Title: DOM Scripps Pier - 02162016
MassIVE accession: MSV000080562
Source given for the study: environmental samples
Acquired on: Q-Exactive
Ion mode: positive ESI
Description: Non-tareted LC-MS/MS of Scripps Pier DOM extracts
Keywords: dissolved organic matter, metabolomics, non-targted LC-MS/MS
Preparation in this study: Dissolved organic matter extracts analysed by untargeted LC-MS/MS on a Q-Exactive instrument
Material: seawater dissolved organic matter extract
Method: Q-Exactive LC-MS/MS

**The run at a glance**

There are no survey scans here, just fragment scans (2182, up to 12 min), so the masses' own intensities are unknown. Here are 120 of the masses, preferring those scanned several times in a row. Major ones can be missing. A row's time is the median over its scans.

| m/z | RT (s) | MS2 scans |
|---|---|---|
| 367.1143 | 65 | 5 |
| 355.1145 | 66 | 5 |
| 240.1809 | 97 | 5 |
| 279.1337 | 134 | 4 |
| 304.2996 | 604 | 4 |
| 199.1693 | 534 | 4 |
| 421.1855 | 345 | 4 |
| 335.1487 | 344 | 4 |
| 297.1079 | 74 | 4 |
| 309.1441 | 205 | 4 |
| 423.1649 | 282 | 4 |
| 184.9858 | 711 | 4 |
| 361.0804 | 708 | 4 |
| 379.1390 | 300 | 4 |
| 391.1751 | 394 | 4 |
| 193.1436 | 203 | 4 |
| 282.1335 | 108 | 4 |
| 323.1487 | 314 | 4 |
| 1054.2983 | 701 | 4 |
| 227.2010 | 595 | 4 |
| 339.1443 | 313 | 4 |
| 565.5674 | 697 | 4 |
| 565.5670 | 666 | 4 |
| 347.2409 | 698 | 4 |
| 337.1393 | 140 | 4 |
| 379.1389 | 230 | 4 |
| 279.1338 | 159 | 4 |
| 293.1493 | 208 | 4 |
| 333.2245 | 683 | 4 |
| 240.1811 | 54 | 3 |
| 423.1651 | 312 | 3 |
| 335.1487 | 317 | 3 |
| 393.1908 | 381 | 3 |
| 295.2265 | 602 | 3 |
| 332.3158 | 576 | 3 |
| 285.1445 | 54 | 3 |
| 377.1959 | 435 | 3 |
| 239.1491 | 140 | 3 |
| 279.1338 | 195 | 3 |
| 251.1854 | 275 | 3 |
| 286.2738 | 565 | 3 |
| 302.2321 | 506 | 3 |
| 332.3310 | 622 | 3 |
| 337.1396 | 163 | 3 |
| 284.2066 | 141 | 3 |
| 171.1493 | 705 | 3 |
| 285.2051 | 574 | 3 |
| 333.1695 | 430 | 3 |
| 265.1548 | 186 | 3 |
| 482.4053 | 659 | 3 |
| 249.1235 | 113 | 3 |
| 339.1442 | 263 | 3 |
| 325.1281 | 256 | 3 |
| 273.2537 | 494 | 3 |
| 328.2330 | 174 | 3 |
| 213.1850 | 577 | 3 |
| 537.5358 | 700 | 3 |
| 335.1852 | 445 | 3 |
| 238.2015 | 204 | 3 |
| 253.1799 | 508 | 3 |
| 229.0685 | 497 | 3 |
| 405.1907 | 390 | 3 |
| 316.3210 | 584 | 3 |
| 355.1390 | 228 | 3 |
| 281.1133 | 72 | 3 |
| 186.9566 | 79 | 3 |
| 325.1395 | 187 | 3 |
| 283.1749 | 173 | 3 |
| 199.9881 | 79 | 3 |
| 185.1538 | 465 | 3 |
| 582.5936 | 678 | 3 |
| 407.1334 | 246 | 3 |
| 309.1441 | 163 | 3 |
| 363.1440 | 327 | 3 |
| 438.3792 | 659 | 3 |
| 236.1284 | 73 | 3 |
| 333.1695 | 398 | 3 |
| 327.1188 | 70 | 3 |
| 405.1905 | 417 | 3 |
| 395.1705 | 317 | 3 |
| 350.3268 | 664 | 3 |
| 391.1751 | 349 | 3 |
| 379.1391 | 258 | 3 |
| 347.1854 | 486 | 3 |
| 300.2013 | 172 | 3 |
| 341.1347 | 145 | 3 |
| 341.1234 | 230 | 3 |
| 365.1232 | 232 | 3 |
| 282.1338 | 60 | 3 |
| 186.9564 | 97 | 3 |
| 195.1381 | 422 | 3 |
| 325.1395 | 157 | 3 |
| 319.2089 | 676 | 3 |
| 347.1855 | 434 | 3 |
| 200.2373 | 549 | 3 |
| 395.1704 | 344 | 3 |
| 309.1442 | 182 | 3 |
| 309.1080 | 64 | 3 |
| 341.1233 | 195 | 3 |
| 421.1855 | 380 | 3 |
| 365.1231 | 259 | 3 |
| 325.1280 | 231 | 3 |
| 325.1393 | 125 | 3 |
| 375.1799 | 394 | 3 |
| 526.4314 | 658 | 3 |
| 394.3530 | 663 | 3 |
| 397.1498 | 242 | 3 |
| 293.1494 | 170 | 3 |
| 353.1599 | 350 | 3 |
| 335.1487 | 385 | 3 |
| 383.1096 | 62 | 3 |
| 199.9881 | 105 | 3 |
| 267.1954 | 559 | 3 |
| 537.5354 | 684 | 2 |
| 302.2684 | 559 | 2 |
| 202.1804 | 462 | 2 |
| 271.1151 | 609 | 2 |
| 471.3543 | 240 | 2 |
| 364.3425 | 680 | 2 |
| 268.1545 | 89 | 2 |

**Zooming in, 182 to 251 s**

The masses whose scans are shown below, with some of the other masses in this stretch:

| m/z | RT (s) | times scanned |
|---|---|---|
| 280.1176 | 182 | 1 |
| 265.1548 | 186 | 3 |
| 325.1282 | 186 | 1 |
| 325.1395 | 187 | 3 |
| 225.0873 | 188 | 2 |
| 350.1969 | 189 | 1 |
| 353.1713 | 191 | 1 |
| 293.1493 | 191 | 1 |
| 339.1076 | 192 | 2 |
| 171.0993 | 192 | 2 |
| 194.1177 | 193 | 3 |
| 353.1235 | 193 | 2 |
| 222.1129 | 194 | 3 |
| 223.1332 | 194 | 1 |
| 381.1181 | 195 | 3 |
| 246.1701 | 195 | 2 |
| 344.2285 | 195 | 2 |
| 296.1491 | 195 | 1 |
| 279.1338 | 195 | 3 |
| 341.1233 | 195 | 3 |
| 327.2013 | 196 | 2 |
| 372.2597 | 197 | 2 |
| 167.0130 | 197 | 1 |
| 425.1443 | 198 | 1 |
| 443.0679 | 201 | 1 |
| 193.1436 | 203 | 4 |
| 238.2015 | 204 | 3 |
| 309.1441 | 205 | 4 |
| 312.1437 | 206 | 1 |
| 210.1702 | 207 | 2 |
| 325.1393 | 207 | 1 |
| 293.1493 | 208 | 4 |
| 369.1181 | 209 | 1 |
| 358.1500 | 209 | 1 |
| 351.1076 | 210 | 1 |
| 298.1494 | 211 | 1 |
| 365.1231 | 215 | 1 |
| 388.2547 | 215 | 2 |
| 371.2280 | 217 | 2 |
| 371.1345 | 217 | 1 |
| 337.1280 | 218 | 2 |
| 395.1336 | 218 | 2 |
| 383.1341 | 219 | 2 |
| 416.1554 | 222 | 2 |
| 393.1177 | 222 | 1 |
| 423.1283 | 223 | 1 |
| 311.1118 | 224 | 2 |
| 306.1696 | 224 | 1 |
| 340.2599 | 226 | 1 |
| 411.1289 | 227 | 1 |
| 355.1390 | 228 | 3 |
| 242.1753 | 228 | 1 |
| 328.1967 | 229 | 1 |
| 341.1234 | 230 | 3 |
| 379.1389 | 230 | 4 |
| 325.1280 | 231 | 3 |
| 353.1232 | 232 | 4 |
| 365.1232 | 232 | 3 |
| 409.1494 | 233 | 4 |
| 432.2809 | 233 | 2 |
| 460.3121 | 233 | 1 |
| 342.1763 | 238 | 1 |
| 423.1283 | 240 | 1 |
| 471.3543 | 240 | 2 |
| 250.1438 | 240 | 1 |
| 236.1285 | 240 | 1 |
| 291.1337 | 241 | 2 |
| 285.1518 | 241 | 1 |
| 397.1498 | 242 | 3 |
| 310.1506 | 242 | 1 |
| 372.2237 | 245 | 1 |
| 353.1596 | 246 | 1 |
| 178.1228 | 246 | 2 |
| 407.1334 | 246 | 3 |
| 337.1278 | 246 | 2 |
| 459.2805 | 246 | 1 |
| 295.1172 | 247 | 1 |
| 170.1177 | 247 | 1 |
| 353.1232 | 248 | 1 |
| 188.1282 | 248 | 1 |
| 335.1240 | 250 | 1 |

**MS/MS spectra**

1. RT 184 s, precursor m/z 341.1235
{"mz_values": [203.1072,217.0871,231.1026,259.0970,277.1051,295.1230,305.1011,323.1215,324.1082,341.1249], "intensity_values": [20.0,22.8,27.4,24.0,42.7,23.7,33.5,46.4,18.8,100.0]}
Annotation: C16H21O8+; most likely C16H20O8 as [M+H]+. No structure assigned. Estimated probability 0.82.
Peak formulas, by exact mass:
- 203.1072: C13H15O2+
- 217.0871: C13H13O3+
- 231.1026: C14H15O3+
- 259.0970: C15H15O4+
- 341.1249: C16H21O8+ precursor

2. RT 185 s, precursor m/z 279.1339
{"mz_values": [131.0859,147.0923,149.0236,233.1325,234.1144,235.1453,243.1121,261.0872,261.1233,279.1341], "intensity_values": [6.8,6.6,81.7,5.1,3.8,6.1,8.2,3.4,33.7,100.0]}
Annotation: Composition C14H19N2O4+; not identified further. Estimated probability 0.99.
Peak formulas, by exact mass:
- 131.0859: C10H11+
- 147.0923: C9H11N2+
- 149.0236: C8H5O3+
- 235.1453: C13H19N2O2+ (loss of CO2)
- 261.1233: C14H17N2O3+ (loss of H2O)
- 279.1341: C14H19N2O4+ precursor

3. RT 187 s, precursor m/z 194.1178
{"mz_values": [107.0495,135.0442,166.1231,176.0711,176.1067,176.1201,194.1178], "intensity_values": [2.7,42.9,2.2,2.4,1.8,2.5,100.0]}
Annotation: Composition C11H16NO2+; not identified further. Estimated probability 1.00.
Peak formulas, by exact mass:
- 107.0495: C7H7O+ (loss of C4H9NO)
- 135.0442: C8H7O2+ (loss of C3H9N)
- 166.1231: C10H16NO+ (loss of CO)
- 176.1067: C11H14NO+ (loss of H2O)
- 194.1178: C11H16NO2+ precursor

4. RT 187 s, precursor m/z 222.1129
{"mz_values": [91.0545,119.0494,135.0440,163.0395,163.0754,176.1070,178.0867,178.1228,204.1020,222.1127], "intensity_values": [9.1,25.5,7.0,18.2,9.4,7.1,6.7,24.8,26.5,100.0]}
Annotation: Composition C12H16NO3+; not identified further. Estimated probability 1.00.
Peak formulas, by exact mass:
- 91.0545: C7H7+
- 119.0494: C8H7O+
- 135.0440: C8H7O2+ (loss of C4H9NO)
- 163.0395: C9H7O3+ (loss of C3H9N)
- 163.0754: C10H11O2+ (loss of C2H5NO)
- 176.1070: C11H14NO+ (loss of CH2O2)
- 178.0867: C10H12NO2+ (loss of C2H4O)
- 178.1228: C11H16NO+ (loss of CO2)
- 204.1020: C12H14NO2+ (loss of H2O)
- 222.1127: C12H16NO3+ precursor

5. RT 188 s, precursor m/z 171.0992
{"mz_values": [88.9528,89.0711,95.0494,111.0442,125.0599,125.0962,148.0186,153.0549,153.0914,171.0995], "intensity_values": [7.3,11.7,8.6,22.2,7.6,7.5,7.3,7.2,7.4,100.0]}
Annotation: Low-mass fragments fit 125.0599 C7H9O2+, 111.0442 C6H7O2+, 95.0494 C6H7O+.

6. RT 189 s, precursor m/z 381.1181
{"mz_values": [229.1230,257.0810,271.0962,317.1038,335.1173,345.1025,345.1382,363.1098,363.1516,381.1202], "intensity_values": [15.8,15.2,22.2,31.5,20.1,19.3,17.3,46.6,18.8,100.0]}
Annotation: Best ion formula, uncertain: C18H21O9+.

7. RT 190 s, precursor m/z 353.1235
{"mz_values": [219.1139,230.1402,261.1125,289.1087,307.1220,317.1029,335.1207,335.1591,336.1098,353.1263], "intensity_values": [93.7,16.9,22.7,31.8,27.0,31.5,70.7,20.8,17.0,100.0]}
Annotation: Probably not a sample metabolite as such: calcium adduct ion, CaC12H24N3O5Na+. Estimated probability 0.51.

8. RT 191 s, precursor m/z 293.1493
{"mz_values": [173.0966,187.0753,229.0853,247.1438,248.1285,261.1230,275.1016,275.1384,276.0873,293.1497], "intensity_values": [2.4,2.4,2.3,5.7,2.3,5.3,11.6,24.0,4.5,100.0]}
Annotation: Composition C15H21N2O4+; not identified further.

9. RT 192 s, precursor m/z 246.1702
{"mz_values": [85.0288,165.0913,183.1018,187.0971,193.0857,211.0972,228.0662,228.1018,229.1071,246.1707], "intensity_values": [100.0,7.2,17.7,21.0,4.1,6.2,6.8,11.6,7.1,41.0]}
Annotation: Composition C12H24NO4+; not identified further. Estimated probability 0.97.
Peak formulas, by exact mass:
- 85.0288: C4H5O2+
- 165.0913: C10H13O2+
- 183.1018: C10H15O3+
- 187.0971: C9H15O4+ (loss of C3H9N)
- 246.1707: C12H24NO4+ precursor

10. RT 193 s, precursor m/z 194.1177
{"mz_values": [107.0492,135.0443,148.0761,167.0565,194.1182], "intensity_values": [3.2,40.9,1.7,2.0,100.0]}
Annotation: [M]+ of C11H16NO2; best candidate, uncertain: (4-carboxyphenyl)methyl-trimethylazanium, C[N+](C)(C)Cc1ccc(C(=O)O)cc1. Estimated probability 0.55.
Ranked candidates for C11H16NO2 [M]+:
- (4-carboxyphenyl)methyl-trimethylazanium, C[N+](C)(C)Cc1ccc(C(=O)O)cc1, p=55%
- (3-carboxyphenyl)methyl-trimethylazanium, C[N+](C)(C)Cc1cccc(C(=O)O)c1, p=6%
- not listed, p=39%
Peak formulas, by exact mass:
- 107.0492: C7H7O+ (loss of C4H9NO)
- 135.0443: C8H7O2+ (loss of C3H9N)
- 148.0761: C9H10NO+ (loss of C2H6O)
- 194.1182: C11H16NO2+ precursor

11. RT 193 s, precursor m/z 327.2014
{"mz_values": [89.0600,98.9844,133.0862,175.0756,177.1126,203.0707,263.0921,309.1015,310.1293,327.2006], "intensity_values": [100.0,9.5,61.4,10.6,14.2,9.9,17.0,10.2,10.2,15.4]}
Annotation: Tentatively heptaethylene glycol, OCCOCCOCCOCCOCCOCCOCCO or a related isomer (C14H30O8, [M+H]+). Estimated probability 0.69.
Ranked candidates for C14H30O8 [M+H]+:
- heptaethylene glycol, OCCOCCOCCOCCOCCOCCOCCO, p=14%
- not listed, p=86%
Peak formulas, by exact mass:
- 89.0600: C4H9O2+
- 133.0862: C6H13O3+
- 175.0756: C11H11O2+
- 177.1126: C8H17O4+
- 327.2006: C14H31O8+ precursor

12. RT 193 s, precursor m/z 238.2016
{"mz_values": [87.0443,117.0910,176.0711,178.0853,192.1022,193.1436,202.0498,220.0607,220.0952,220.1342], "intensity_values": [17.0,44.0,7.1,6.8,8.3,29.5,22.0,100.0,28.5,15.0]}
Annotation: Best ion formula, uncertain: C11H28NO4+. This scan alone may not settle the call.

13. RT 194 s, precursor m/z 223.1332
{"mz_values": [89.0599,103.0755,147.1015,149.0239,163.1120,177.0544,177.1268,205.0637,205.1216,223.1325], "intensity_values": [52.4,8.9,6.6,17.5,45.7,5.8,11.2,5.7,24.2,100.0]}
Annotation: C13H19O3+; most likely C13H18O3 as [M+H]+. No structure assigned. Estimated probability 0.94.
Peak formulas, by exact mass:
- 103.0755: C5H11O2+
- 147.1015: C7H15O3+ (loss of C6H4)
- 163.1120: C11H15O+ (loss of C2H4O2)
- 177.1268: C12H17O+ (loss of CH2O2)
- 223.1325: C13H19O3+ precursor

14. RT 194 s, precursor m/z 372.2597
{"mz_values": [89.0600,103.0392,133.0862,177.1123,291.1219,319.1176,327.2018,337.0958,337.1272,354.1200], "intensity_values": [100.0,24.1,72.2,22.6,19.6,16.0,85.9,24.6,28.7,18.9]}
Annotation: C16H38NO8+; most likely C16H34O8 as [M+NH4]+. No structure assigned. Estimated probability 0.81. Likely class: Organooxygen compounds. This scan alone may not settle the call.
Peak formulas, by exact mass:
- 89.0600: C4H9O2+
- 103.0392: C4H7O3+
- 133.0862: C6H13O3+
- 177.1123: C8H17O4+
- 327.2018: C14H31O8+ (loss of C2H7N)

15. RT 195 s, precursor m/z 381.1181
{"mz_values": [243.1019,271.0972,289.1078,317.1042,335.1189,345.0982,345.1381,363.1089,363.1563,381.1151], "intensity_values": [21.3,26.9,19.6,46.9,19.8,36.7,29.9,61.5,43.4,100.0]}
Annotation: Losses from the precursor: H2O to 363.1089, 2 H2O to 345.0982.

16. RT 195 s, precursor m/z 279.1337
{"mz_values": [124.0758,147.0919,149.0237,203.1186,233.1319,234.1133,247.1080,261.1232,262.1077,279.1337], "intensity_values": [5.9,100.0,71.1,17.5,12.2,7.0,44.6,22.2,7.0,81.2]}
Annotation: Best ion formula, uncertain: C14H19N2O4+. This scan alone may not settle the call. Estimated probability 0.79.
Peak formulas, by exact mass:
- 124.0758: C7H10NO+
- 147.0919: C9H11N2+
- 149.0237: C8H5O3+
- 203.1186: C12H15N2O+ (loss of C2H4O3)
- 234.1133: C13H16NO3+ (loss of CH3NO)
- 247.1080: C13H15N2O3+ (loss of CH4O)
- 261.1232: C14H17N2O3+ (loss of H2O)
- 262.1077: C14H16NO4+ (loss of NH3)
- 279.1337: C14H19N2O4+ precursor

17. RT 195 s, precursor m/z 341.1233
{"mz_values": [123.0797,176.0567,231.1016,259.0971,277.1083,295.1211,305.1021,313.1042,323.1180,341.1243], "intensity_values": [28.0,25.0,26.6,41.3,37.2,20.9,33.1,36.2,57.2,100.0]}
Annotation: C16H21O8+; most likely C16H20O8 as [M+H]+. No structure assigned. Estimated probability 0.82.
Peak formulas, by exact mass:
- 123.0797: C8H11O+
- 231.1016: C14H15O3+
- 259.0971: C15H15O4+
- 277.1083: C15H17O5+ (loss of CH2O2 + H2O)
- 305.1021: C16H17O6+ (loss of 2 H2O)
- 341.1243: C16H21O8+ precursor

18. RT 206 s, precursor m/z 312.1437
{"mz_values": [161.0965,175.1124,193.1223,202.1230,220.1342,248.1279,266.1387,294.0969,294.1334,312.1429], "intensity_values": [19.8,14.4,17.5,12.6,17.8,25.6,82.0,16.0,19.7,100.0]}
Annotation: C15H22NO6+; most likely C15H21NO6 as [M+H]+. No structure assigned. Estimated probability 0.99.
Ranked candidates for C15H21NO6 [M+H]+:
- Domoic acid, CC(=CC=CC(C)C(=O)O)C1CNC(C(=O)O)C1CC(=O)O, p=11%
- not listed, p=89%
Peak formulas, by exact mass:
- 161.0965: C11H13O+
- 175.1124: C12H15O+
- 193.1223: C12H17O2+
- 202.1230: C13H16NO+
- 220.1342: C13H18NO2+ (loss of C2H4O4)
- 248.1279: C14H18NO3+ (loss of CH2O2 + H2O)
- 266.1387: C14H20NO4+ (loss of CH2O2)
- 294.1334: C15H20NO5+ (loss of H2O)
- 312.1429: C15H22NO6+ precursor

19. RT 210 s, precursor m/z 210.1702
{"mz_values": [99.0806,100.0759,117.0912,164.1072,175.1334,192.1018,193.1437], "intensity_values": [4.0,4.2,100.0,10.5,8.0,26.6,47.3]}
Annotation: C9H24NO4+; most likely C9H20O4 as [M+NH4]+. No structure assigned. Estimated probability 0.96.
Ranked candidates for C9H20O4 [M+NH4]+:
- 1-[2-(2-hydroxypropoxy)propoxy]propan-2-ol, CC(O)COCC(C)OCC(C)O, p=12%
- 3-[3-(3-hydroxypropoxy)propoxy]propan-1-ol, OCCCOCCCOCCCO, p=8%
- not listed, p=80%
Peak formulas, by exact mass:
- 99.0806: C6H11O+
- 117.0912: C6H13O2+
- 175.1334: C9H19O3+ (loss of H2O + NH3)
- 193.1437: C9H21O4+ (loss of NH3)

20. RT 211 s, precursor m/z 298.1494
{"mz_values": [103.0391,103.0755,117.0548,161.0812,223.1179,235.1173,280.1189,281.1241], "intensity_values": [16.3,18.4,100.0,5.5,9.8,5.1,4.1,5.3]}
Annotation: Composition C11H24NO8+; not identified further. Estimated probability 1.00. Likely class: Carboxylic acids and derivatives.
Peak formulas, by exact mass:
- 103.0391: C4H7O3+
- 103.0755: C5H11O2+
- 117.0548: C5H9O3+
- 161.0812: C7H13O4+
- 223.1179: C9H19O6+ (loss of C2H5NO2)
- 235.1173: C10H19O6+ (loss of CH5NO2)
- 281.1241: C11H21O8+ (loss of NH3)

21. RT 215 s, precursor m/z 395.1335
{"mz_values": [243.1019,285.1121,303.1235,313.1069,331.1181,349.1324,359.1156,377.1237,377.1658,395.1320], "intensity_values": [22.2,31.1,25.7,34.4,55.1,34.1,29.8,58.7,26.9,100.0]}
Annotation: Composition C19H23O9+; not identified further. This ion alone may not settle the call. Estimated probability 0.91.
Peak formulas, by exact mass:
- 243.1019: C15H15O3+
- 285.1121: C17H17O4+
- 303.1235: C17H19O5+ (loss of C2H4O4)
- 313.1069: C18H17O5+
- 331.1181: C18H19O6+ (loss of CH2O2 + H2O)
- 377.1237: C19H21O8+ (loss of H2O)
- 395.1320: C19H23O9+ precursor

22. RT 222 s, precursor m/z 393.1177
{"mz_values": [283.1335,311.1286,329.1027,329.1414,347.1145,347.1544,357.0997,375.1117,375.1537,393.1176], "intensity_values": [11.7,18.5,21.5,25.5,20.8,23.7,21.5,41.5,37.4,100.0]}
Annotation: Best ion formula, uncertain: C19H21O9+. This ion alone may not settle the call.

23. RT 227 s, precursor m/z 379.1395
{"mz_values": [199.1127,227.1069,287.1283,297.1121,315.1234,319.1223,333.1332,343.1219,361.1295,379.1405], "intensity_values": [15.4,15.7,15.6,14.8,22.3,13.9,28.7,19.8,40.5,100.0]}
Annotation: Composition C19H23O8+; not identified further. Estimated probability 0.98.
Peak formulas, by exact mass:
- 199.1127: C14H15O+
- 227.1069: C15H15O2+
- 287.1283: C17H19O4+ (loss of C2H4O4)
- 297.1121: C18H17O4+
- 315.1234: C18H19O5+ (loss of CH2O2 + H2O)
- 333.1332: C18H21O6+ (loss of CH2O2)
- 361.1295: C19H21O7+ (loss of H2O)
- 379.1405: C19H23O8+ precursor

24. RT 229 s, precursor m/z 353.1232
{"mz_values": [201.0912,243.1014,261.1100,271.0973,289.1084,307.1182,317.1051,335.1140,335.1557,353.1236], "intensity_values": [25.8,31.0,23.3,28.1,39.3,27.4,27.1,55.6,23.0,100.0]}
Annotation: Best ion formula, uncertain: C17H21O8+. Estimated probability 0.60.
Peak formulas, by exact mass:
- 201.0912: C13H13O2+
- 243.1014: C15H15O3+
- 271.0973: C16H15O4+
- 289.1084: C16H17O5+ (loss of CH2O2 + H2O)
- 307.1182: C16H19O6+ (loss of CH2O2)
- 335.1140: C17H19O7+ (loss of H2O)
- 353.1236: C17H21O8+ precursor

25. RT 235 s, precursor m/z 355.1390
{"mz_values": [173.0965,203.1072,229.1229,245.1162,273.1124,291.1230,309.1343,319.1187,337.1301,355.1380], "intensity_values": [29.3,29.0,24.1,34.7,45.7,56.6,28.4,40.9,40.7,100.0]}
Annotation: C17H23O8+; most likely C17H22O8 as [M+H]+. No structure assigned. Estimated probability 0.91.
Peak formulas, by exact mass:
- 173.0965: C12H13O+
- 203.1072: C13H15O2+
- 229.1229: C15H17O2+
- 273.1124: C16H17O4+
- 291.1230: C16H19O5+ (loss of CH2O2 + H2O)
- 309.1343: C16H21O6+ (loss of CH2O2)
- 319.1187: C17H19O6+ (loss of 2 H2O)
- 355.1380: C17H23O8+ precursor

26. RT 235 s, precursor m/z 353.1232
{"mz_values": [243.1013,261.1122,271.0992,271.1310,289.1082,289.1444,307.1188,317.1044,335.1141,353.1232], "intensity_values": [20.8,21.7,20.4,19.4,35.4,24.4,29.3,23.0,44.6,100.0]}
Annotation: C17H21O8+; most likely C17H20O8 as [M+H]+. No structure assigned. Estimated probability 0.83.
Peak formulas, by exact mass:
- 243.1013: C15H15O3+
- 261.1122: C15H17O4+ (loss of C2H4O4)
- 289.1082: C16H17O5+ (loss of CH2O2 + H2O)
- 307.1188: C16H19O6+ (loss of CH2O2)
- 335.1141: C17H19O7+ (loss of H2O)
- 353.1232: C17H21O8+ precursor

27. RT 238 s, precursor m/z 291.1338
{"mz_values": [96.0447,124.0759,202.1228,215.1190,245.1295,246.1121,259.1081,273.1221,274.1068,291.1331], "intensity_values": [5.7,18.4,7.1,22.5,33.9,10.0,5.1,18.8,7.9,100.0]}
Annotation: Composition C15H19N2O4+; not identified further. Estimated probability 0.99.
Peak formulas, by exact mass:
- 96.0447: C5H6NO+
- 124.0759: C7H10NO+
- 202.1228: C13H16NO+ (loss of C2H3NO3)
- 215.1190: C13H15N2O+ (loss of C2H4O3)
- 245.1295: C14H17N2O2+ (loss of CH2O2)
- 246.1121: C14H16NO3+ (loss of CH3NO)
- 259.1081: C14H15N2O3+ (loss of CH4O)
- 274.1068: C15H16NO4+ (loss of NH3)
- 291.1331: C15H19N2O4+ precursor

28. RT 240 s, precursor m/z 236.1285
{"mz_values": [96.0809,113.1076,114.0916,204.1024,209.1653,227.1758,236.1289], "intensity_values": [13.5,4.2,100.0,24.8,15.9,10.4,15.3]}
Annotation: Composition C13H18NO3+; not identified further. Estimated probability 1.00.
Peak formulas, by exact mass:
- 96.0809: C6H10N+
- 114.0916: C6H12NO+
- 204.1024: C12H14NO2+ (loss of CH4O)
- 236.1289: C13H18NO3+ precursor

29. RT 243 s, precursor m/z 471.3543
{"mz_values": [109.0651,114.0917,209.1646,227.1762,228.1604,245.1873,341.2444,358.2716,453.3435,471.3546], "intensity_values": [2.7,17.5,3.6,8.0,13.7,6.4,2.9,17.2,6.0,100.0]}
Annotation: [M+H]+ of C24H46N4O5; best candidate, uncertain: NCCCCCC(=O)NCCCCCC(=O)NCCCCCC(=O)NCCCCCC(=O)O. This scan alone may not settle the call. Estimated probability 0.58.
Ranked candidates for C24H46N4O5 [M+H]+:
- NCCCCCC(=O)NCCCCCC(=O)NCCCCCC(=O)NCCCCCC(=O)O, p=58%
- not listed, p=42%
Peak formulas, by exact mass:
- 109.0651: C7H9O+
- 114.0917: C6H12NO+
- 209.1646: C12H21N2O+
- 227.1762: C12H23N2O2+
- 228.1604: C12H22NO3+
- 245.1873: C12H25N2O3+
- 341.2444: C18H33N2O4+
- 358.2716: C18H36N3O4+
- 453.3435: C24H45N4O4+ (loss of H2O)
- 471.3546: C24H47N4O5+ precursor

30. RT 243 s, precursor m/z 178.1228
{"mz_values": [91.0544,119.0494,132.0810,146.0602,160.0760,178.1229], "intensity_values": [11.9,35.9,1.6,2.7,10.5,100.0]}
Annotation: Composition C11H16NO+; not identified further. Estimated probability 0.99.
Ranked candidates for C11H16NO [M]+:
- trimethyl(phenacyl)azanium, C[N+](C)(C)CC(=O)c1ccccc1, p=19%
- [(E)-2-(4-hydroxyphenyl)ethenyl]-trimethylazanium, C[N+](C)(C)C=Cc1ccc(O)cc1, p=6%
- trimethyl-(4-methylbenzoyl)azanium, Cc1ccc(C(=O)[N+](C)(C)C)cc1, p=6%
- (2-formylphenyl)methyl-trimethylazanium, C[N+](C)(C)Cc1ccccc1C=O, p=4%
- not listed, p=65%
Peak formulas, by exact mass:
- 91.0544: C7H7+ (loss of C4H9NO)
- 119.0494: C8H7O+ (loss of C3H9N)
- 132.0810: C9H10N+ (loss of C2H6O)
- 178.1229: C11H16NO+ precursor

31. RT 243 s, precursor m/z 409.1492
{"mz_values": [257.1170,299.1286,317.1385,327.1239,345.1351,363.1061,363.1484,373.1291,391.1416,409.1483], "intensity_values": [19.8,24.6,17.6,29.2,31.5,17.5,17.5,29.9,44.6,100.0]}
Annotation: C20H25O9+; most likely C20H24O9 as [M+H]+. No structure assigned. Estimated probability 0.91.
Peak formulas, by exact mass:
- 257.1170: C16H17O3+
- 299.1286: C18H19O4+
- 317.1385: C18H21O5+ (loss of C2H4O4)
- 327.1239: C19H19O5+
- 345.1351: C19H21O6+ (loss of CH2O2 + H2O)
- 373.1291: C20H21O7+ (loss of 2 H2O)
- 409.1483: C20H25O9+ precursor

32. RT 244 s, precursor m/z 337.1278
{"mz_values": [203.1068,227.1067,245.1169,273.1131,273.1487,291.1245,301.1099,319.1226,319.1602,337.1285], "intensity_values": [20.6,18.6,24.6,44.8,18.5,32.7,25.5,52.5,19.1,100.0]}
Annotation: Composition C17H21O7+; not identified further. Estimated probability 0.99.
Peak formulas, by exact mass:
- 203.1068: C13H15O2+
- 227.1067: C15H15O2+
- 245.1169: C15H17O3+ (loss of C2H4O4)
- 273.1131: C16H17O4+ (loss of CH2O2 + H2O)
- 337.1285: C17H21O7+ precursor

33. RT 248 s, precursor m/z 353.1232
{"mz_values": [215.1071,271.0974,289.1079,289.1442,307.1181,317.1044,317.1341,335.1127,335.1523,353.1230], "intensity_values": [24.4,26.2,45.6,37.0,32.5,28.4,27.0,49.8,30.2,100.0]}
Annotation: Composition C17H21O8+; not identified further. Estimated probability 1.00.
Peak formulas, by exact mass:
- 215.1071: C14H15O2+
- 271.0974: C16H15O4+
- 289.1079: C16H17O5+ (loss of CH2O2 + H2O)
- 307.1181: C16H19O6+ (loss of CH2O2)
- 335.1127: C17H19O7+ (loss of H2O)
- 353.1230: C17H21O8+ precursor

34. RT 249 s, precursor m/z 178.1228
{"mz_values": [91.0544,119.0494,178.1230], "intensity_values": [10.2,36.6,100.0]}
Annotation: Composition C11H16NO+; not identified further. Estimated probability 0.99.
Ranked candidates for C11H16NO [M]+:
- trimethyl(phenacyl)azanium, C[N+](C)(C)CC(=O)c1ccccc1, p=19%
- [(E)-2-(4-hydroxyphenyl)ethenyl]-trimethylazanium, C[N+](C)(C)C=Cc1ccc(O)cc1, p=6%
- trimethyl-(4-methylbenzoyl)azanium, Cc1ccc(C(=O)[N+](C)(C)C)cc1, p=6%
- (2-formylphenyl)methyl-trimethylazanium, C[N+](C)(C)Cc1ccccc1C=O, p=4%
- not listed, p=65%
Peak formulas, by exact mass:
- 91.0544: C7H7+ (loss of C4H9NO)
- 119.0494: C8H7O+ (loss of C3H9N)
- 178.1230: C11H16NO+ precursor

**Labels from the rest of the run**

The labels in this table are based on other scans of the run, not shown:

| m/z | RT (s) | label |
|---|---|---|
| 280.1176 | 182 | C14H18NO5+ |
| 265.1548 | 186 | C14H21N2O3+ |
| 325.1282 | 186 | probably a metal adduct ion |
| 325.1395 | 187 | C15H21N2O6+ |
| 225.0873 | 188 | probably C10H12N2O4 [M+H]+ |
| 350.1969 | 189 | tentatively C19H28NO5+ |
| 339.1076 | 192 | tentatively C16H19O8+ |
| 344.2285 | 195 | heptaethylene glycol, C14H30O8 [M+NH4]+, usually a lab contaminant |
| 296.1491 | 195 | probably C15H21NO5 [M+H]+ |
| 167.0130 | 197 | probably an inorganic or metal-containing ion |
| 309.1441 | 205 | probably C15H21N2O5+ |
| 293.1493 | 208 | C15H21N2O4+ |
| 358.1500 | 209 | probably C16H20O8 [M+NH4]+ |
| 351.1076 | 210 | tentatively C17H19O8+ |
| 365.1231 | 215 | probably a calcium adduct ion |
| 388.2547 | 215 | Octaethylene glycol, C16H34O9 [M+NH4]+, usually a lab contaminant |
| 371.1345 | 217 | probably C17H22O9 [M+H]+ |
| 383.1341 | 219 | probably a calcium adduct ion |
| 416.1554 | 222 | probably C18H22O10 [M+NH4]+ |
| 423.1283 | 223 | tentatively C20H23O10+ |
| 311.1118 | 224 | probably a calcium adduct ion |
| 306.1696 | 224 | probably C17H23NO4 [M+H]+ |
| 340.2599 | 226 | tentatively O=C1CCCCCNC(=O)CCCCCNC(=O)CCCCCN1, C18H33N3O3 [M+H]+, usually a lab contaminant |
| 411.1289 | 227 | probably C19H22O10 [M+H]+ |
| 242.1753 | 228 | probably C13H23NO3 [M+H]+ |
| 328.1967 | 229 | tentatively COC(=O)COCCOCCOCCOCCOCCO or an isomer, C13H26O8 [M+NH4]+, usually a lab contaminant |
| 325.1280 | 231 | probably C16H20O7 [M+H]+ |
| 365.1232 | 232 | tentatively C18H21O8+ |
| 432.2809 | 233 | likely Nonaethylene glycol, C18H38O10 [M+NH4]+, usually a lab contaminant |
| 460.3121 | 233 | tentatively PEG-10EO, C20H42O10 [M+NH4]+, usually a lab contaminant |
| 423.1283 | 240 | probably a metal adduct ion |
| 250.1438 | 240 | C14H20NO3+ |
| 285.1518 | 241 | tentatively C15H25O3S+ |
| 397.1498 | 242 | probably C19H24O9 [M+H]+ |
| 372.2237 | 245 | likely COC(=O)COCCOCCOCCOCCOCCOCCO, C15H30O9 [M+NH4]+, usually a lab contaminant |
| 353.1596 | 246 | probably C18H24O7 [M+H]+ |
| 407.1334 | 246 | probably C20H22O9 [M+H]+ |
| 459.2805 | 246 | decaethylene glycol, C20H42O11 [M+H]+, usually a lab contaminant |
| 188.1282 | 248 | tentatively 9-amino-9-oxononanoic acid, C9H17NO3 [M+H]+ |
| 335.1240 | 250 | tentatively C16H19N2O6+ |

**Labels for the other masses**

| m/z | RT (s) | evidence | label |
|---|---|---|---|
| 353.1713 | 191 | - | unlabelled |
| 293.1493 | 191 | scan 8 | probably C15H21N2O4+ |
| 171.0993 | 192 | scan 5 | unlabelled |
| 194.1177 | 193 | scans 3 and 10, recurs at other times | tentatively (4-carboxyphenyl)methyl-trimethylazanium, C11H16NO2 [M]+, usually a lab contaminant (perhaps background, or a peak's tail) |
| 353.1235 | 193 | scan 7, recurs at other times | probably a calcium adduct ion (perhaps background, or a peak's tail) |
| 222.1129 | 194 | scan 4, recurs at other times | C12H16NO3+ (perhaps background, or a peak's tail) |
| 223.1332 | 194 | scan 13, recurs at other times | probably C13H18O3 [M+H]+ (perhaps background, or a peak's tail) |
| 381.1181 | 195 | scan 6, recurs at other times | tentatively C18H21O9+ (perhaps background, or a peak's tail) |
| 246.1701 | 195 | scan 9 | C12H24NO4+ |
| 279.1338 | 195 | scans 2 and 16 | C14H19N2O4+ |
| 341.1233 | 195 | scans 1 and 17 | probably C16H20O8 [M+H]+ |
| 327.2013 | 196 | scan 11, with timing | probably [M+H]+ of the molecule that gives 344.2285 (heptaethylene glycol), usually a lab contaminant |
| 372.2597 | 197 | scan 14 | probably C16H34O8 [M+NH4]+ |
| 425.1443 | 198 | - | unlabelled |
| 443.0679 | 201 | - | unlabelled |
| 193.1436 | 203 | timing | probably [M+H]+ of the molecule that gives 210.1702 (C9H20O4) |
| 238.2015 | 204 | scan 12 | tentatively C11H28NO4+ |
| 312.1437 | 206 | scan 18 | probably C15H21NO6 [M+H]+ |
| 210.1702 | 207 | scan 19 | probably C9H20O4 [M+NH4]+ |
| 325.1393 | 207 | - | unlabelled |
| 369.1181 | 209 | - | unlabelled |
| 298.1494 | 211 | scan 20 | C11H24NO8+ |
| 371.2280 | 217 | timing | probably [M+H]+ of the molecule that gives 388.2547 (Octaethylene glycol), usually a lab contaminant |
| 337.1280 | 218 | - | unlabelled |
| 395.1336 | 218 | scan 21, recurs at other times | probably C19H23O9+ (perhaps background, or a peak's tail) |
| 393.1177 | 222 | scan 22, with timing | tentatively C19H21O9+, though it may just be [M+Na]+ of the molecule that gives 371.1345 (C17H22O9) |
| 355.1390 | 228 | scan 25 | probably C17H22O8 [M+H]+ |
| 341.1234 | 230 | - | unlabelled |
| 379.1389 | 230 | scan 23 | C19H23O8+ |
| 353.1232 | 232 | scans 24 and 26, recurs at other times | probably C17H20O8 [M+H]+ (perhaps background, or a peak's tail) |
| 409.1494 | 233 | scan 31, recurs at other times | probably C20H24O9 [M+H]+ (perhaps background, or a peak's tail) |
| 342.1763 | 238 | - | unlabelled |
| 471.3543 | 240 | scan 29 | tentatively NCCCCCC(=O)NCCCCCC(=O)NCCCCCC(=O)NCCCCCC(=O)O, C24H46N4O5 [M+H]+, usually a lab contaminant |
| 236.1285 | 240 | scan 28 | C13H18NO3+ |
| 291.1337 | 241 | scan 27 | C15H19N2O4+ |
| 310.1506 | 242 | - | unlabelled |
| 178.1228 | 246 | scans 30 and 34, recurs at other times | C11H16NO+ (perhaps background, or a peak's tail) |
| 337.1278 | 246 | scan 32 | C17H21O7+ |
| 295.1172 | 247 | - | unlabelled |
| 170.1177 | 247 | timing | probably [M+H-H2O]+ of the molecule that gives 188.1282 (tentatively 9-amino-9-oxononanoic acid) |
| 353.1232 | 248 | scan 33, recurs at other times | C17H21O8+ (perhaps background, or a peak's tail) |

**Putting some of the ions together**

- At 195 s, 2 masses probably come from one molecule, heptaethylene glycol (C14H30O8), usually a lab contaminant: 344.2285 [M+NH4]+ and 327.2013 [M+H]+.
- At 207 s, 2 masses probably come from one molecule, C9H20O4: 210.1702 [M+NH4]+ and 193.1436 [M+H]+.
- At 215 s, 2 masses probably come from one molecule, Octaethylene glycol (C16H34O9), usually a lab contaminant: 388.2547 [M+NH4]+ and 371.2280 [M+H]+.
- At 248 s, 2 masses probably come from one molecule, tentatively 9-amino-9-oxononanoic acid (C9H17NO3): 188.1282 [M+H]+ and 170.1177 [M+H-H2O]+.